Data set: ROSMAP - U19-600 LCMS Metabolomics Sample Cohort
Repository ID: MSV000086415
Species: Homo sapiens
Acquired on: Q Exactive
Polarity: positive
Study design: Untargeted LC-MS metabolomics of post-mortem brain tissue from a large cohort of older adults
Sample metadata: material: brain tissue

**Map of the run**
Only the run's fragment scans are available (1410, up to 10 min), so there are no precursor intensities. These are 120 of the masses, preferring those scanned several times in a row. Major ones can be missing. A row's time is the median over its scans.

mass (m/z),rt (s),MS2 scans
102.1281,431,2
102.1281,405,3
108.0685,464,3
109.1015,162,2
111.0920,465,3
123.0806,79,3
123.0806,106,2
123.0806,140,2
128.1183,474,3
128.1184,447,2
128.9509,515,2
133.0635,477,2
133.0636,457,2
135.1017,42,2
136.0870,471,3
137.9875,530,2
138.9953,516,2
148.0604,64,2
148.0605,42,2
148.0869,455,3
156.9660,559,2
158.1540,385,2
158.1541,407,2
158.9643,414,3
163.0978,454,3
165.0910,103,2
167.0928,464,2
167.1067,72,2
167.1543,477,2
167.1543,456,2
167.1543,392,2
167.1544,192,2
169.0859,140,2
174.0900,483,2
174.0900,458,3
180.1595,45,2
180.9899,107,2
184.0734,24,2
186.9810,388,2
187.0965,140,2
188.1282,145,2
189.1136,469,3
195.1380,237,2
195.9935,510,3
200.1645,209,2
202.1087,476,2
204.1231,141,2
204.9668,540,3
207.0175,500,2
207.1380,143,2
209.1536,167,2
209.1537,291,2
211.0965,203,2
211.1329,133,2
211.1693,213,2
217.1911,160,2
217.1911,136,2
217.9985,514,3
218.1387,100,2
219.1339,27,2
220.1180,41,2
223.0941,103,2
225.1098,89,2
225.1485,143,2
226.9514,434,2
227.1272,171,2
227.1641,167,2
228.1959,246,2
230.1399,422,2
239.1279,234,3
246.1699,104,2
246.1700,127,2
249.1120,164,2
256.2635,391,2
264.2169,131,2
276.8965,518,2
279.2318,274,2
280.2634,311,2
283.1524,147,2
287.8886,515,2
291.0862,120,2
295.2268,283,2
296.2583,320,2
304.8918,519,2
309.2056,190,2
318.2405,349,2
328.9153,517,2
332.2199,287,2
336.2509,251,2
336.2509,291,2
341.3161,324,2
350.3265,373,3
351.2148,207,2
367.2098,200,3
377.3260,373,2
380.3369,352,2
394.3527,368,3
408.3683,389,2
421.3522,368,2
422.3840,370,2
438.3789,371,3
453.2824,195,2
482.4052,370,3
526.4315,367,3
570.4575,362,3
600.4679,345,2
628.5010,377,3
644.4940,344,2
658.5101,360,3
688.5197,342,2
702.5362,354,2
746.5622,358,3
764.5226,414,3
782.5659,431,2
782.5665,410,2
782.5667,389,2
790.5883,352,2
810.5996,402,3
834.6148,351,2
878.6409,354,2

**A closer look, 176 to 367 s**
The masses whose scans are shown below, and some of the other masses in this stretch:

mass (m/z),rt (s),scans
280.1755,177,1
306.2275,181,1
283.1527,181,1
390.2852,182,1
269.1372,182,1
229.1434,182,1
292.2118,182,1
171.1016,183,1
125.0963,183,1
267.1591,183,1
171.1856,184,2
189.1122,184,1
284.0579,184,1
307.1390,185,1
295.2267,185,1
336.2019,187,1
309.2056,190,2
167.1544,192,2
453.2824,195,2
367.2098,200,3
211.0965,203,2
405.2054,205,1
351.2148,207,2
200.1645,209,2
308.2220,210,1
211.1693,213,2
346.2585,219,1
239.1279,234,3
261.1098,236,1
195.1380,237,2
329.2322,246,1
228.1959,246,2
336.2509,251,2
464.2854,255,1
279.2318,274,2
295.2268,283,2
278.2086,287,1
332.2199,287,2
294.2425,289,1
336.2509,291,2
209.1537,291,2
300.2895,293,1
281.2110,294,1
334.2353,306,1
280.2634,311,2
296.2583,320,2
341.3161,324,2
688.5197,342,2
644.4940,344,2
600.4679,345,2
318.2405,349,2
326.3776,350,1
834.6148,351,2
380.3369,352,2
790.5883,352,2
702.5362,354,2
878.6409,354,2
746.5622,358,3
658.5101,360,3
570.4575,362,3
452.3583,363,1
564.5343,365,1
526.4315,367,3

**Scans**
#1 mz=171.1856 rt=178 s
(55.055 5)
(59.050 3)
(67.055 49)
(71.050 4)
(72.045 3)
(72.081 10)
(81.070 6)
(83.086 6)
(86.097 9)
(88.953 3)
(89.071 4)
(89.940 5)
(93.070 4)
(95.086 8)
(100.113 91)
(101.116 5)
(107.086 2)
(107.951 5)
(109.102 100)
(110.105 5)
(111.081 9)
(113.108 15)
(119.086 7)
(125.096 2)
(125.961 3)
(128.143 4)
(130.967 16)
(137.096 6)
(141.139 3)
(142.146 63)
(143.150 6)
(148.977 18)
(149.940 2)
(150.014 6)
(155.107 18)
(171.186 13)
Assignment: Ion C10H23N2+, likely [M+H]+ of C10H22N2; structure open.
Annotated peaks: m/z 171.186 precursor; m/z 128.143 C8H18N+ (loss of C2H5N); m/z 113.108 C6H13N2+ (loss of C4H10); m/z 100.113 C6H14N+ (loss of C4H9N); m/z 93.070 C7H9+; m/z 86.097 C5H12N+ (loss of C5H11N); m/z 83.086 C6H11+ (loss of C4H12N2); m/z 81.070 C6H9+; m/z 72.081 C4H10N+ (loss of C6H13N); m/z 67.055 C5H7+; m/z 55.055 C4H7+

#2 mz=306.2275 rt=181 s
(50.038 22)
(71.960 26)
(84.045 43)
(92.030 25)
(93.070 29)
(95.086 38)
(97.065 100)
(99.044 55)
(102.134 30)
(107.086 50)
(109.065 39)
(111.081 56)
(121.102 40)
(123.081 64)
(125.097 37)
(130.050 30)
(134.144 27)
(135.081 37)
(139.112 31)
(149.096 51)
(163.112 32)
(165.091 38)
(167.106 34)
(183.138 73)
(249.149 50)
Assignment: Tentative composition C15H32NO5+.
Annotated peaks: m/z 167.106 C10H15O2+; m/z 165.091 C10H13O2+; m/z 163.112 C11H15O+; m/z 149.096 C10H13O+; m/z 139.112 C9H15O+; m/z 135.081 C9H11O+; m/z 130.050 C5H8NO3+; m/z 125.097 C8H13O+; m/z 123.081 C8H11O+; m/z 121.102 C9H13+; m/z 111.081 C7H11O+; m/z 109.065 C7H9O+; m/z 107.086 C8H11+; m/z 99.044 C5H7O2+; m/z 97.065 C6H9O+; m/z 95.086 C7H11+; m/z 93.070 C7H9+; m/z 84.045 C4H6NO+

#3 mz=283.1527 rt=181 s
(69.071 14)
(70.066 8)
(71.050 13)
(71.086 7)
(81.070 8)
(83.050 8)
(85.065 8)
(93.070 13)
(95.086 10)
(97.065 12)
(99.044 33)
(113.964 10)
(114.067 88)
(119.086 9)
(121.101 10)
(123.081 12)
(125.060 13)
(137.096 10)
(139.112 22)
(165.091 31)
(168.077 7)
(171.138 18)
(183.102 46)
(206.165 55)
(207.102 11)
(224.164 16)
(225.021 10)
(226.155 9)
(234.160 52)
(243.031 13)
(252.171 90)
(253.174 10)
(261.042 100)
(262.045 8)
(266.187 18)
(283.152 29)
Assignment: Fragments with one fitting formula: 171.138 C10H19O2+, 168.077 C7H10N3O2+, 139.112 C9H15O+, 137.096 C9H13O+, 125.060 C7H9O2+, 123.081 C8H11O+, 121.101 C9H13+, 119.086 C9H11+, 114.067 C4H8N3O+, 99.044 C5H7O2+, 97.065 C6H9O+, 95.086 C7H11+, 93.070 C7H9+, 85.065 C5H9O+, 83.050 C5H7O+, 81.070 C6H9+, 71.086 C5H11+.

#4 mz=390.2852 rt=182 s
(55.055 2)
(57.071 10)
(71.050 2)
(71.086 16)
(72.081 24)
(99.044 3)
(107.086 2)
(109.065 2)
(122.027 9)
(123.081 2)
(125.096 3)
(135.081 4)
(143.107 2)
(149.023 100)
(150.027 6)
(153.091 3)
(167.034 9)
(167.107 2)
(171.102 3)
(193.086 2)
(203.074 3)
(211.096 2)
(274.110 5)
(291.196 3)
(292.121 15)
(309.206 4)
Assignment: The ion is C20H40NO6+. This scan alone may not settle the call.
Annotated peaks: m/z 309.206 C18H29O4+; m/z 167.034 C8H7O4+; m/z 149.023 C8H5O3+; m/z 71.086 C5H11+; m/z 57.071 C4H9+

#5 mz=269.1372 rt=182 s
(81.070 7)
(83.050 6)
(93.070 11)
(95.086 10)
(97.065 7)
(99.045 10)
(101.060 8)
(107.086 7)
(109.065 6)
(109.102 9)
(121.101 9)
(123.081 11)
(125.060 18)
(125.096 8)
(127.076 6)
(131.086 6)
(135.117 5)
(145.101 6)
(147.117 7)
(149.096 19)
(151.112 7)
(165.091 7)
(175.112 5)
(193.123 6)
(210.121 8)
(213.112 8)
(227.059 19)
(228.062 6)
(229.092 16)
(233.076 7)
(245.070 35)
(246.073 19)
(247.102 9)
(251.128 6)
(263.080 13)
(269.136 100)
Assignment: Losses from the precursor: H2O to 251.128, C6H10O4 to 123.081. Fragments with one fitting formula: 165.091 C10H13O2+, 151.112 C10H15O+, 149.096 C10H13O+, 147.117 C11H15+, 145.101 C11H13+, 135.117 C10H15+, 131.086 C10H11+, 127.076 C7H11O2+, 125.096 C8H13O+, 125.060 C7H9O2+, 123.081 C8H11O+, 121.101 C9H13+, 109.102 C8H13+, 109.065 C7H9O+, 107.086 C8H11+, 101.060 C5H9O2+, 99.045 C5H7O2+, 97.065 C6H9O+, 95.086 C7H11+, 93.070 C7H9+, 83.050 C5H7O+, 81.070 C6H9+.

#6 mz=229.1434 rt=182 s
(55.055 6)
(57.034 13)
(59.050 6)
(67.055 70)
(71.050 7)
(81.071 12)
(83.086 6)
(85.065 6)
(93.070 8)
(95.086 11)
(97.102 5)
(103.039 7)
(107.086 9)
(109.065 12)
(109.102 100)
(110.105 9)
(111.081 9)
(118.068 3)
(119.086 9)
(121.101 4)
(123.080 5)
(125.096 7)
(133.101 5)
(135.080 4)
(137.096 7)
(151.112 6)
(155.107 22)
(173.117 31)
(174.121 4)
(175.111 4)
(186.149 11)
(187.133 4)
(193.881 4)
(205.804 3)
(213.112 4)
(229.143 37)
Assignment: Ion C12H21O4+, likely [M+H]+ of C12H20O4; structure open.
Annotated peaks: m/z 229.143 precursor; m/z 173.117 C9H17O3+ (loss of C3H4O); m/z 155.107 C9H15O2+ (loss of C3H6O2); m/z 151.112 C10H15O+ (loss of C2H6O3); m/z 137.096 C9H13O+ (loss of C3H8O3); m/z 135.080 C9H11O+; m/z 133.101 C10H13+; m/z 125.096 C8H13O+; m/z 123.080 C8H11O+; m/z 119.086 C9H11+; m/z 111.081 C7H11O+; m/z 109.102 C8H13+; m/z 109.065 C7H9O+; m/z 107.086 C8H11+; m/z 103.039 C4H7O3+; m/z 97.102 C7H13+; m/z 95.086 C7H11+; m/z 93.070 C7H9+; m/z 85.065 C5H9O+; m/z 83.086 C6H11+; m/z 81.071 C6H9+; m/z 71.050 C4H7O+; m/z 67.055 C5H7+; m/z 59.050 C3H7O+; m/z 57.034 C3H5O+; m/z 55.055 C4H7+

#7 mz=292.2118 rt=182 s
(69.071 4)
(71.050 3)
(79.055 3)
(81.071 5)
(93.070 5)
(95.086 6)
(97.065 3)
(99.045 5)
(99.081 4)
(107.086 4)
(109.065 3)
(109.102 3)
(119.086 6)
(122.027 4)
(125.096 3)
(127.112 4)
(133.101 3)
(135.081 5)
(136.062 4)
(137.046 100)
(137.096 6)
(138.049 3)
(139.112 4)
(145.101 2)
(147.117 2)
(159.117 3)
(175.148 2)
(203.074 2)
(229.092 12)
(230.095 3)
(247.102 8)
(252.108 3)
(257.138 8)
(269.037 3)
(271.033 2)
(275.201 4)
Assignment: The ion is C14H30NO5+. This scan alone may not settle the call.

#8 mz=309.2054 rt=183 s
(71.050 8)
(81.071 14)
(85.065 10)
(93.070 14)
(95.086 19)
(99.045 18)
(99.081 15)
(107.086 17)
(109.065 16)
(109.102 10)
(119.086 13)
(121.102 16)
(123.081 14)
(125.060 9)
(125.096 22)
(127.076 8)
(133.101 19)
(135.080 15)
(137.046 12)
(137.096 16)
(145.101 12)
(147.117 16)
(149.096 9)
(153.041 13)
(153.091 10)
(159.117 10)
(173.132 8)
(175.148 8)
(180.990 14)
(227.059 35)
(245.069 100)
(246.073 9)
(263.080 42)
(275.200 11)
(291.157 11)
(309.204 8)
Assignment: Ion C18H29O4+, likely [M+H]+ of C18H28O4; structure open. This scan alone may not settle the call.
Annotated peaks: m/z 309.204 precursor; m/z 175.148 C13H19+; m/z 173.132 C13H17+; m/z 159.117 C12H15+; m/z 153.091 C9H13O2+; m/z 149.096 C10H13O+; m/z 147.117 C11H15+; m/z 145.101 C11H13+; m/z 137.096 C9H13O+; m/z 135.080 C9H11O+; m/z 133.101 C10H13+; m/z 127.076 C7H11O2+; m/z 125.096 C8H13O+; m/z 125.060 C7H9O2+; m/z 123.081 C8H11O+; m/z 121.102 C9H13+; m/z 119.086 C9H11+; m/z 109.102 C8H13+; m/z 109.065 C7H9O+; m/z 107.086 C8H11+; m/z 99.081 C6H11O+; m/z 99.045 C5H7O2+; m/z 95.086 C7H11+; m/z 93.070 C7H9+; m/z 85.065 C5H9O+; m/z 81.071 C6H9+; m/z 71.050 C4H7O+

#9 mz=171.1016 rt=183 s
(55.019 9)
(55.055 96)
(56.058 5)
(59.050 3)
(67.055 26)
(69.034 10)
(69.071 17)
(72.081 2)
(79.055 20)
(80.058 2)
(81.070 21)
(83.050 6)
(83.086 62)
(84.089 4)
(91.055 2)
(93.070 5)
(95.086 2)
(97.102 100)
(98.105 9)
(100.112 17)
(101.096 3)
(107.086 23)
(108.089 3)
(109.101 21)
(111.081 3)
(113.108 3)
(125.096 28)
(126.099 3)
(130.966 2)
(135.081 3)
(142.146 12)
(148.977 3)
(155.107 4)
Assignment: Ion C9H15O3+, likely [M+H]+ of C9H14O3; structure open.
Annotated peaks: m/z 125.096 C8H13O+ (loss of CH2O2); m/z 109.101 C8H13+ (loss of CH2O3); m/z 107.086 C8H11+ (loss of CH2O2 + H2O); m/z 97.102 C7H13+ (loss of C2H2O3); m/z 93.070 C7H9+ (loss of C2H6O3); m/z 83.086 C6H11+ (loss of C3H4O3); m/z 83.050 C5H7O+ (loss of C4H8O2); m/z 81.070 C6H9+ (loss of C3H6O3); m/z 79.055 C6H7+ (loss of C3H8O3); m/z 69.071 C5H9+; m/z 69.034 C4H5O+; m/z 67.055 C5H7+; m/z 55.055 C4H7+; m/z 55.019 C3H3O+

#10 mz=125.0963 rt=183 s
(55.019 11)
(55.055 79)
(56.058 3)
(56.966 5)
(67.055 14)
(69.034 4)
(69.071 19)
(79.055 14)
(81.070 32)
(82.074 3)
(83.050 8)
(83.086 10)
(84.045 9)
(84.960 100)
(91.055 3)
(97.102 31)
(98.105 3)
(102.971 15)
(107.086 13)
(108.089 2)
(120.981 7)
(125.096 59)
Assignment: Ion C8H13O+, likely [M+H]+ of C8H12O; structure open.
Annotated peaks: m/z 125.096 precursor; m/z 107.086 C8H11+ (loss of H2O); m/z 97.102 C7H13+ (loss of CO); m/z 83.086 C6H11+ (loss of C2H2O); m/z 83.050 C5H7O+ (loss of C3H6); m/z 81.070 C6H9+ (loss of C2H4O); m/z 79.055 C6H7+ (loss of C2H6O); m/z 69.071 C5H9+ (loss of C3H4O); m/z 69.034 C4H5O+ (loss of C4H8); m/z 67.055 C5H7+ (loss of C3H6O); m/z 55.055 C4H7+ (loss of C4H6O); m/z 55.019 C3H3O+ (loss of C5H10)

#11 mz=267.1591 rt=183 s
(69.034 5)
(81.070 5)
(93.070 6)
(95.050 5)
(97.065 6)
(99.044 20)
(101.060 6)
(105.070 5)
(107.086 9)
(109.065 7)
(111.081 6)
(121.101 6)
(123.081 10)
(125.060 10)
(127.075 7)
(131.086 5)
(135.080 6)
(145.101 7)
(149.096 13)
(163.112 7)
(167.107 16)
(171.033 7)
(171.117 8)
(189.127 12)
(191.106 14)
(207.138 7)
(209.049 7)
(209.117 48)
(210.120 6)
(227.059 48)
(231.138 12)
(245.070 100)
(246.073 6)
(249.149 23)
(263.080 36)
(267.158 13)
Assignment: The ion is C15H23O4+. Some main peaks are unassigned, so the spectrum may be mixed.

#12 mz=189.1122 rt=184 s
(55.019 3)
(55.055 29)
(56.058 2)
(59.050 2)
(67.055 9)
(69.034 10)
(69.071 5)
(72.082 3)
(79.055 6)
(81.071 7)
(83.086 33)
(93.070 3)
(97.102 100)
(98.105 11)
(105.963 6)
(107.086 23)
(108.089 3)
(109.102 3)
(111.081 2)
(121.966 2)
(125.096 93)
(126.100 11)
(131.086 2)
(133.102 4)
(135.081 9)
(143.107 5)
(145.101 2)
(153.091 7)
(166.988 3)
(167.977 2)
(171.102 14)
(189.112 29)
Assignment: The ion is C9H17O4+. Class: Fatty Acyls. Possibly formed in the source.
Annotated peaks: m/z 189.112 precursor; m/z 171.102 C9H15O3+ (loss of H2O); m/z 153.091 C9H13O2+ (loss of 2 H2O); m/z 143.107 C8H15O2+ (loss of CH2O2); m/z 135.081 C9H11O+ (loss of 3 H2O); m/z 125.096 C8H13O+ (loss of CH2O2 + H2O); m/z 107.086 C8H11+; m/z 97.102 C7H13+ (loss of C2H4O4); m/z 83.086 C6H11+; m/z 81.071 C6H9+; m/z 79.055 C6H7+; m/z 69.071 C5H9+; m/z 69.034 C4H5O+; m/z 67.055 C5H7+; m/z 55.055 C4H7+

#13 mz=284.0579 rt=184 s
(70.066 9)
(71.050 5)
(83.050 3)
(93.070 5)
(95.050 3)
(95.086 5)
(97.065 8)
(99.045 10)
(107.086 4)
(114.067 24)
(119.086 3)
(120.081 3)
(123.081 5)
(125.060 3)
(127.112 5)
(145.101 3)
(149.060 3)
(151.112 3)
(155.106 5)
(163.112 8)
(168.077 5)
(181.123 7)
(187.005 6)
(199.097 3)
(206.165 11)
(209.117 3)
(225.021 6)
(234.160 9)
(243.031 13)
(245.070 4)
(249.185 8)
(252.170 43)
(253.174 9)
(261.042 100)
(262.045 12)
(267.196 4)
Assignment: Fragments with one fitting formula: 99.045 C5H7O2+, 97.065 C6H9O+, 95.086 C7H11+.

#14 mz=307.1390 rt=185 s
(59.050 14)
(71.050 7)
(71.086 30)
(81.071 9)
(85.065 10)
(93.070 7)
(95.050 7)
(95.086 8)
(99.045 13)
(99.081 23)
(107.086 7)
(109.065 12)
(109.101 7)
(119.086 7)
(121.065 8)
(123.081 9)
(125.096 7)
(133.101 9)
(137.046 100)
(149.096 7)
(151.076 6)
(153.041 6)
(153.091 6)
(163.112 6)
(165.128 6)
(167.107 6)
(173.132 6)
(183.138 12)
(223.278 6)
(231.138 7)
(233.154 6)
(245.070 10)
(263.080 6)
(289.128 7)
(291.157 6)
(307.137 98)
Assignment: Fragments with one fitting formula: 167.107 C10H15O2+, 137.046 C5H5N4O+, 125.096 C8H13O+, 123.081 C8H11O+, 109.101 C8H13+, 109.065 C7H9O+, 107.086 C8H11+, 99.081 C6H11O+, 99.045 C5H7O2+, 95.086 C7H11+, 95.050 C6H7O+, 93.070 C7H9+, 85.065 C5H9O+.

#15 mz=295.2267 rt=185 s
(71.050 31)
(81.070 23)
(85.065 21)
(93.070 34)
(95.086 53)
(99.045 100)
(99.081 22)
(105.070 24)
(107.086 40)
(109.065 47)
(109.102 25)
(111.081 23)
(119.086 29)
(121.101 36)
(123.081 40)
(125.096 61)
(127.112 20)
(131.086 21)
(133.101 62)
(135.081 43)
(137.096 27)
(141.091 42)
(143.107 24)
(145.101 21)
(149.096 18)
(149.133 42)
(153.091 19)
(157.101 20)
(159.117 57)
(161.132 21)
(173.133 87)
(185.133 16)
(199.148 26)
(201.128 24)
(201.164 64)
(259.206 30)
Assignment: Ion C18H31O3+, likely [M+H]+ of C18H30O3; structure open.
Annotated peaks: m/z 259.206 C18H27O+ (loss of 2 H2O); m/z 201.164 C15H21+; m/z 199.148 C15H19+; m/z 161.132 C12H17+; m/z 159.117 C12H15+; m/z 157.101 C12H13+; m/z 153.091 C9H13O2+; m/z 149.133 C11H17+; m/z 149.096 C10H13O+; m/z 145.101 C11H13+; m/z 143.107 C8H15O2+; m/z 141.091 C8H13O2+; m/z 137.096 C9H13O+; m/z 135.081 C9H11O+; m/z 133.101 C10H13+; m/z 131.086 C10H11+; m/z 127.112 C8H15O+; m/z 125.096 C8H13O+; m/z 123.081 C8H11O+; m/z 121.101 C9H13+; m/z 119.086 C9H11+; m/z 111.081 C7H11O+; m/z 109.102 C8H13+; m/z 109.065 C7H9O+; m/z 107.086 C8H11+; m/z 105.070 C8H9+; m/z 99.081 C6H11O+; m/z 99.045 C5H7O2+; m/z 95.086 C7H11+; m/z 93.070 C7H9+; m/z 85.065 C5H9O+; m/z 81.070 C6H9+; m/z 71.050 C4H7O+

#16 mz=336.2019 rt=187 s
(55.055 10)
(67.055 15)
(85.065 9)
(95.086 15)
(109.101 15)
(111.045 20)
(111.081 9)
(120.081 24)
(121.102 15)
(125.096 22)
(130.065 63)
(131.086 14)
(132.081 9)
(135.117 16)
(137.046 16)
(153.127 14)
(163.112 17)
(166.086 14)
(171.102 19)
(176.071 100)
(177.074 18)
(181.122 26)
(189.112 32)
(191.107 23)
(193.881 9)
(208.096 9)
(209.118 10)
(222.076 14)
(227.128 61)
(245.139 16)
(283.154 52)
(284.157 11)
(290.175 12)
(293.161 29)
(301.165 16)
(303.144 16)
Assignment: The ion is C15H30NO7+.
Annotated peaks: m/z 301.165 C15H25O6+ (loss of H2O + NH3); m/z 293.161 C13H25O7+ (loss of C2H5N); m/z 283.154 C15H23O5+ (loss of 2 H2O + NH3); m/z 245.139 C12H21O5+ (loss of C3H9NO2); m/z 227.128 C12H19O4+; m/z 209.118 C12H17O3+; m/z 191.107 C12H15O2+; m/z 189.112 C9H17O4+; m/z 181.122 C11H17O2+; m/z 176.071 C10H10NO2+; m/z 171.102 C9H15O3+; m/z 166.086 C9H12NO2+; m/z 163.112 C11H15O+; m/z 153.127 C10H17O+; m/z 135.117 C10H15+; m/z 131.086 C10H11+; m/z 125.096 C8H13O+; m/z 121.102 C9H13+; m/z 111.081 C7H11O+; m/z 111.045 C6H7O2+; m/z 109.101 C8H13+; m/z 95.086 C7H11+; m/z 85.065 C5H9O+; m/z 67.055 C5H7+; m/z 55.055 C4H7+

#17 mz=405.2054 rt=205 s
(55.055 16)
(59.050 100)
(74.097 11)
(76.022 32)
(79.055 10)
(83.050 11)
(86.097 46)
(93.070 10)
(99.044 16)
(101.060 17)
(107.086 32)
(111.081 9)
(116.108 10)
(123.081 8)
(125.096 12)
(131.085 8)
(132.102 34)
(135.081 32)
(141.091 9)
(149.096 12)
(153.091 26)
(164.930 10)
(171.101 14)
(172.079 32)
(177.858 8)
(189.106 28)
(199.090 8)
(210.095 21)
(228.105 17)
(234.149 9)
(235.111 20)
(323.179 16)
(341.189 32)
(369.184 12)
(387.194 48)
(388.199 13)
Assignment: Tentative composition C18H33N2O6S+.
Annotated peaks: m/z 369.184 C18H29N2O4S+ (loss of 2 H2O); m/z 341.189 C17H29N2O3S+ (loss of CH2O2 + H2O); m/z 323.179 C17H27N2O2S+; m/z 235.111 C9H19N2O3S+; m/z 234.149 C14H20NO2+; m/z 228.105 C11H18NO2S+; m/z 210.095 C11H16NOS+; m/z 199.090 C9H15N2OS+; m/z 189.106 C8H17N2OS+; m/z 172.079 C8H14NOS+; m/z 171.101 C9H15O3+; m/z 153.091 C9H13O2+; m/z 149.096 C10H13O+; m/z 141.091 C8H13O2+; m/z 135.081 C9H11O+; m/z 132.102 C6H14NO2+; m/z 131.085 C10H11+; m/z 125.096 C8H13O+; m/z 123.081 C8H11O+; m/z 116.108 C6H14NO+; m/z 111.081 C7H11O+; m/z 107.086 C8H11+; m/z 101.060 C5H9O2+; m/z 99.044 C5H7O2+; m/z 93.070 C7H9+; m/z 86.097 C5H12N+; m/z 83.050 C5H7O+; m/z 79.055 C6H7+; m/z 76.022 C2H6NS+; m/z 74.097 C4H12N+; m/z 59.050 C3H7O+; m/z 55.055 C4H7+

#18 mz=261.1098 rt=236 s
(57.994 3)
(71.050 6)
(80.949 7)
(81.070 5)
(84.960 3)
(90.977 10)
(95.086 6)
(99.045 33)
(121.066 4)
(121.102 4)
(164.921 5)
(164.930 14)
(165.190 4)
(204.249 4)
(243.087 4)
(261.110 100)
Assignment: Ion C13H18NaO4+, likely [M+Na]+ of C13H18O4; structure open. Class: Benzene and substituted derivatives. Another ion of the same compound would help confirm this.
Annotated peaks: m/z 261.110 precursor; m/z 121.102 C9H13+; m/z 99.045 C5H7O2+; m/z 95.086 C7H11+; m/z 81.070 C6H9+; m/z 71.050 C4H7O+

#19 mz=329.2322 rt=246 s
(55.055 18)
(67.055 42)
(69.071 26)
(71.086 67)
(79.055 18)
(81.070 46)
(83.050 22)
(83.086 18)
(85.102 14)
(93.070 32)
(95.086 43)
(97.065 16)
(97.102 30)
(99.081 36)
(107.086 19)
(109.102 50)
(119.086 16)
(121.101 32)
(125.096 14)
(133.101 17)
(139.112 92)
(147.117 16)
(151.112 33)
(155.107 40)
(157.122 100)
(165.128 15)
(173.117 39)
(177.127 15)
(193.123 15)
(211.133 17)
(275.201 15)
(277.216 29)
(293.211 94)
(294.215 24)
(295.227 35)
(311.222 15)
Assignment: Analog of FA 18:3;O; mass difference +34.0055, +H2O2. Likely C18H32O5, observed as [M+H]+. The formula is firmer than the structure.
Annotated peaks: m/z 311.222 C18H31O4+ (loss of H2O); m/z 165.128 C11H17O+; m/z 157.122 C9H17O2+; m/z 155.107 C9H15O2+; m/z 151.112 C10H15O+; m/z 147.117 C11H15+; m/z 133.101 C10H13+; m/z 125.096 C8H13O+; m/z 121.101 C9H13+; m/z 119.086 C9H11+; m/z 109.102 C8H13+; m/z 107.086 C8H11+; m/z 99.081 C6H11O+; m/z 97.102 C7H13+; m/z 97.065 C6H9O+; m/z 95.086 C7H11+; m/z 93.070 C7H9+; m/z 85.102 C6H13+; m/z 83.086 C6H11+; m/z 83.050 C5H7O+; m/z 81.070 C6H9+; m/z 79.055 C6H7+; m/z 71.086 C5H11+; m/z 69.071 C5H9+; m/z 67.055 C5H7+; m/z 55.055 C4H7+

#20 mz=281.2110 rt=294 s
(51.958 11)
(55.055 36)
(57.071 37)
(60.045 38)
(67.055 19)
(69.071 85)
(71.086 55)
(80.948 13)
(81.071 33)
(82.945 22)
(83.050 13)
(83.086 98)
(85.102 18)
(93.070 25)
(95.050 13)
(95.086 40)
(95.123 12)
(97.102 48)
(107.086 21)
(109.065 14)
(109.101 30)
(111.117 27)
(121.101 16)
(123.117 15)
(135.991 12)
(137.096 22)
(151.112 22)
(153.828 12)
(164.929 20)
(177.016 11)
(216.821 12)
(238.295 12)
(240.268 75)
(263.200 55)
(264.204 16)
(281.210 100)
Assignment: The ion is C17H29O3+.
Annotated peaks: m/z 281.210 precursor; m/z 263.200 C17H27O2+ (loss of H2O); m/z 151.112 C10H15O+; m/z 137.096 C9H13O+; m/z 123.117 C9H15+; m/z 121.101 C9H13+; m/z 111.117 C8H15+; m/z 109.101 C8H13+; m/z 109.065 C7H9O+; m/z 107.086 C8H11+; m/z 97.102 C7H13+; m/z 95.086 C7H11+; m/z 95.050 C6H7O+; m/z 93.070 C7H9+; m/z 85.102 C6H13+; m/z 83.086 C6H11+; m/z 83.050 C5H7O+; m/z 81.071 C6H9+; m/z 71.086 C5H11+; m/z 69.071 C5H9+; m/z 67.055 C5H7+; m/z 57.071 C4H9+; m/z 55.055 C4H7+

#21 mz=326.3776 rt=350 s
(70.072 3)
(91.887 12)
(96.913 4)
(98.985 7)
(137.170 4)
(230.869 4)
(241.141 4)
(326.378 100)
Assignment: Tentative composition C22H48N+. This scan alone may not settle the call.

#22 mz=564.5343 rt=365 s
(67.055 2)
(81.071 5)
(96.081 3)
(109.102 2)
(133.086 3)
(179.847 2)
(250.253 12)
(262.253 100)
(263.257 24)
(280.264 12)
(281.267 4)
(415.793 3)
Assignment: Ion C36H70NO3+, likely [M+H]+ of C36H69NO3; structure open.
Annotated peaks: m/z 280.264 C18H34NO+; m/z 262.253 C18H32N+; m/z 250.253 C17H32N+; m/z 81.071 C6H9+

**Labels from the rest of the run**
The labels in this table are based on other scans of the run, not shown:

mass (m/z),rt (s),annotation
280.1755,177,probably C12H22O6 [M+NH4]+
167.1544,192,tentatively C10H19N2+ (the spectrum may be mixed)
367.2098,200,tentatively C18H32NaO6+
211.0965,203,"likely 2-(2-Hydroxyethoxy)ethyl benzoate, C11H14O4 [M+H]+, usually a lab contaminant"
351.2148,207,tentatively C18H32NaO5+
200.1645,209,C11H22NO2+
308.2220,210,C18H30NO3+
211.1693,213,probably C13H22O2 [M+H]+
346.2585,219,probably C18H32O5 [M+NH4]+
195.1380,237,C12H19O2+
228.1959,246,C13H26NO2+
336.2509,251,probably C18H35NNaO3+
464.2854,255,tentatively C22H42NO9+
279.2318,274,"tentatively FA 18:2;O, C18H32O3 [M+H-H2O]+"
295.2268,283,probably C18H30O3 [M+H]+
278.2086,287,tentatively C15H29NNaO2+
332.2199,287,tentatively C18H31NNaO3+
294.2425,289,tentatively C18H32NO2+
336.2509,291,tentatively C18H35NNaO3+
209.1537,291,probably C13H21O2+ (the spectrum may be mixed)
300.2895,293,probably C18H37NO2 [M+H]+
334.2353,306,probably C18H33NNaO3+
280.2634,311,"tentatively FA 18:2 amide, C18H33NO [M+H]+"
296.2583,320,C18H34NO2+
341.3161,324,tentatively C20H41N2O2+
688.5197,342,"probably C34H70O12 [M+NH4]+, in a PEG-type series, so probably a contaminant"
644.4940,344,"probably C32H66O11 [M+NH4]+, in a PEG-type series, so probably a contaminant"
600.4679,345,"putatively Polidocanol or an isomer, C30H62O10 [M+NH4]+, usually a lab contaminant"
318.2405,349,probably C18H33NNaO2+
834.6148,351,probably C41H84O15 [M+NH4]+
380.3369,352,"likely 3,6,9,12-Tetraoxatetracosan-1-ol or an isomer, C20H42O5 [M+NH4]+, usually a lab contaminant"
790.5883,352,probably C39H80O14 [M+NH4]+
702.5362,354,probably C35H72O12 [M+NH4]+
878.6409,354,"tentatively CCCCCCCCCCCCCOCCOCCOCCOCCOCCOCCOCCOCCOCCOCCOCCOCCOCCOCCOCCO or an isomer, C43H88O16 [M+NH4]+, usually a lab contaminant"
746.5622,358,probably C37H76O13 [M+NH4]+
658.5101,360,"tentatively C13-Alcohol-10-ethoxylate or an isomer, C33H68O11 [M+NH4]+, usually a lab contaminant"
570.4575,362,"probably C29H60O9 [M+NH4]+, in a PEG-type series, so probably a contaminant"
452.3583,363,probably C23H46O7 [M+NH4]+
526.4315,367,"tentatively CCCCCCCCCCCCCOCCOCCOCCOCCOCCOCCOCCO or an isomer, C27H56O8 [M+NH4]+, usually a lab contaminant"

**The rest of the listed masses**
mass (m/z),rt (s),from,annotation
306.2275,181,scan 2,tentatively C15H32NO5+
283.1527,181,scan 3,unassigned
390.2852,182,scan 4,probably C20H40NO6+
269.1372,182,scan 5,unassigned
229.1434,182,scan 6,probably C12H20O4 [M+H]+
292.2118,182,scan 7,probably C14H30NO5+
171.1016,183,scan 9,probably C9H14O3 [M+H]+
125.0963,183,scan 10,probably C8H12O [M+H]+
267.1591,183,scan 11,probably C15H23O4+ (the spectrum may be mixed)
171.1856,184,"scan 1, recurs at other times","probably C10H22N2 [M+H]+ (perhaps background, or a peak's tail)"
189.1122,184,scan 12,C9H17O4+
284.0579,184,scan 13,unassigned
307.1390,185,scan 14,unassigned
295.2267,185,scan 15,probably C18H30O3 [M+H]+
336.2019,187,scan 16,C15H30NO7+
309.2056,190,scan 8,probably C18H28O4 [M+H]+
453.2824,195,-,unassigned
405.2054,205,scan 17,tentatively C18H33N2O6S+
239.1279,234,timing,probably [M+H]+ of the molecule that gives 261.1098 (C13H18O4)
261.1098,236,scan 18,probably C13H18O4 [M+Na]+
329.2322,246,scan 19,probably C18H32O5 [M+H]+
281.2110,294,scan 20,C17H29O3+
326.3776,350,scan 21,tentatively C22H48N+
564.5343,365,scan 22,probably C36H69NO3 [M+H]+

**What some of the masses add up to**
- At 236 s, 2 masses probably come from one molecule, C13H18O4: 261.1098 [M+Na]+ and 239.1279 [M+H]+.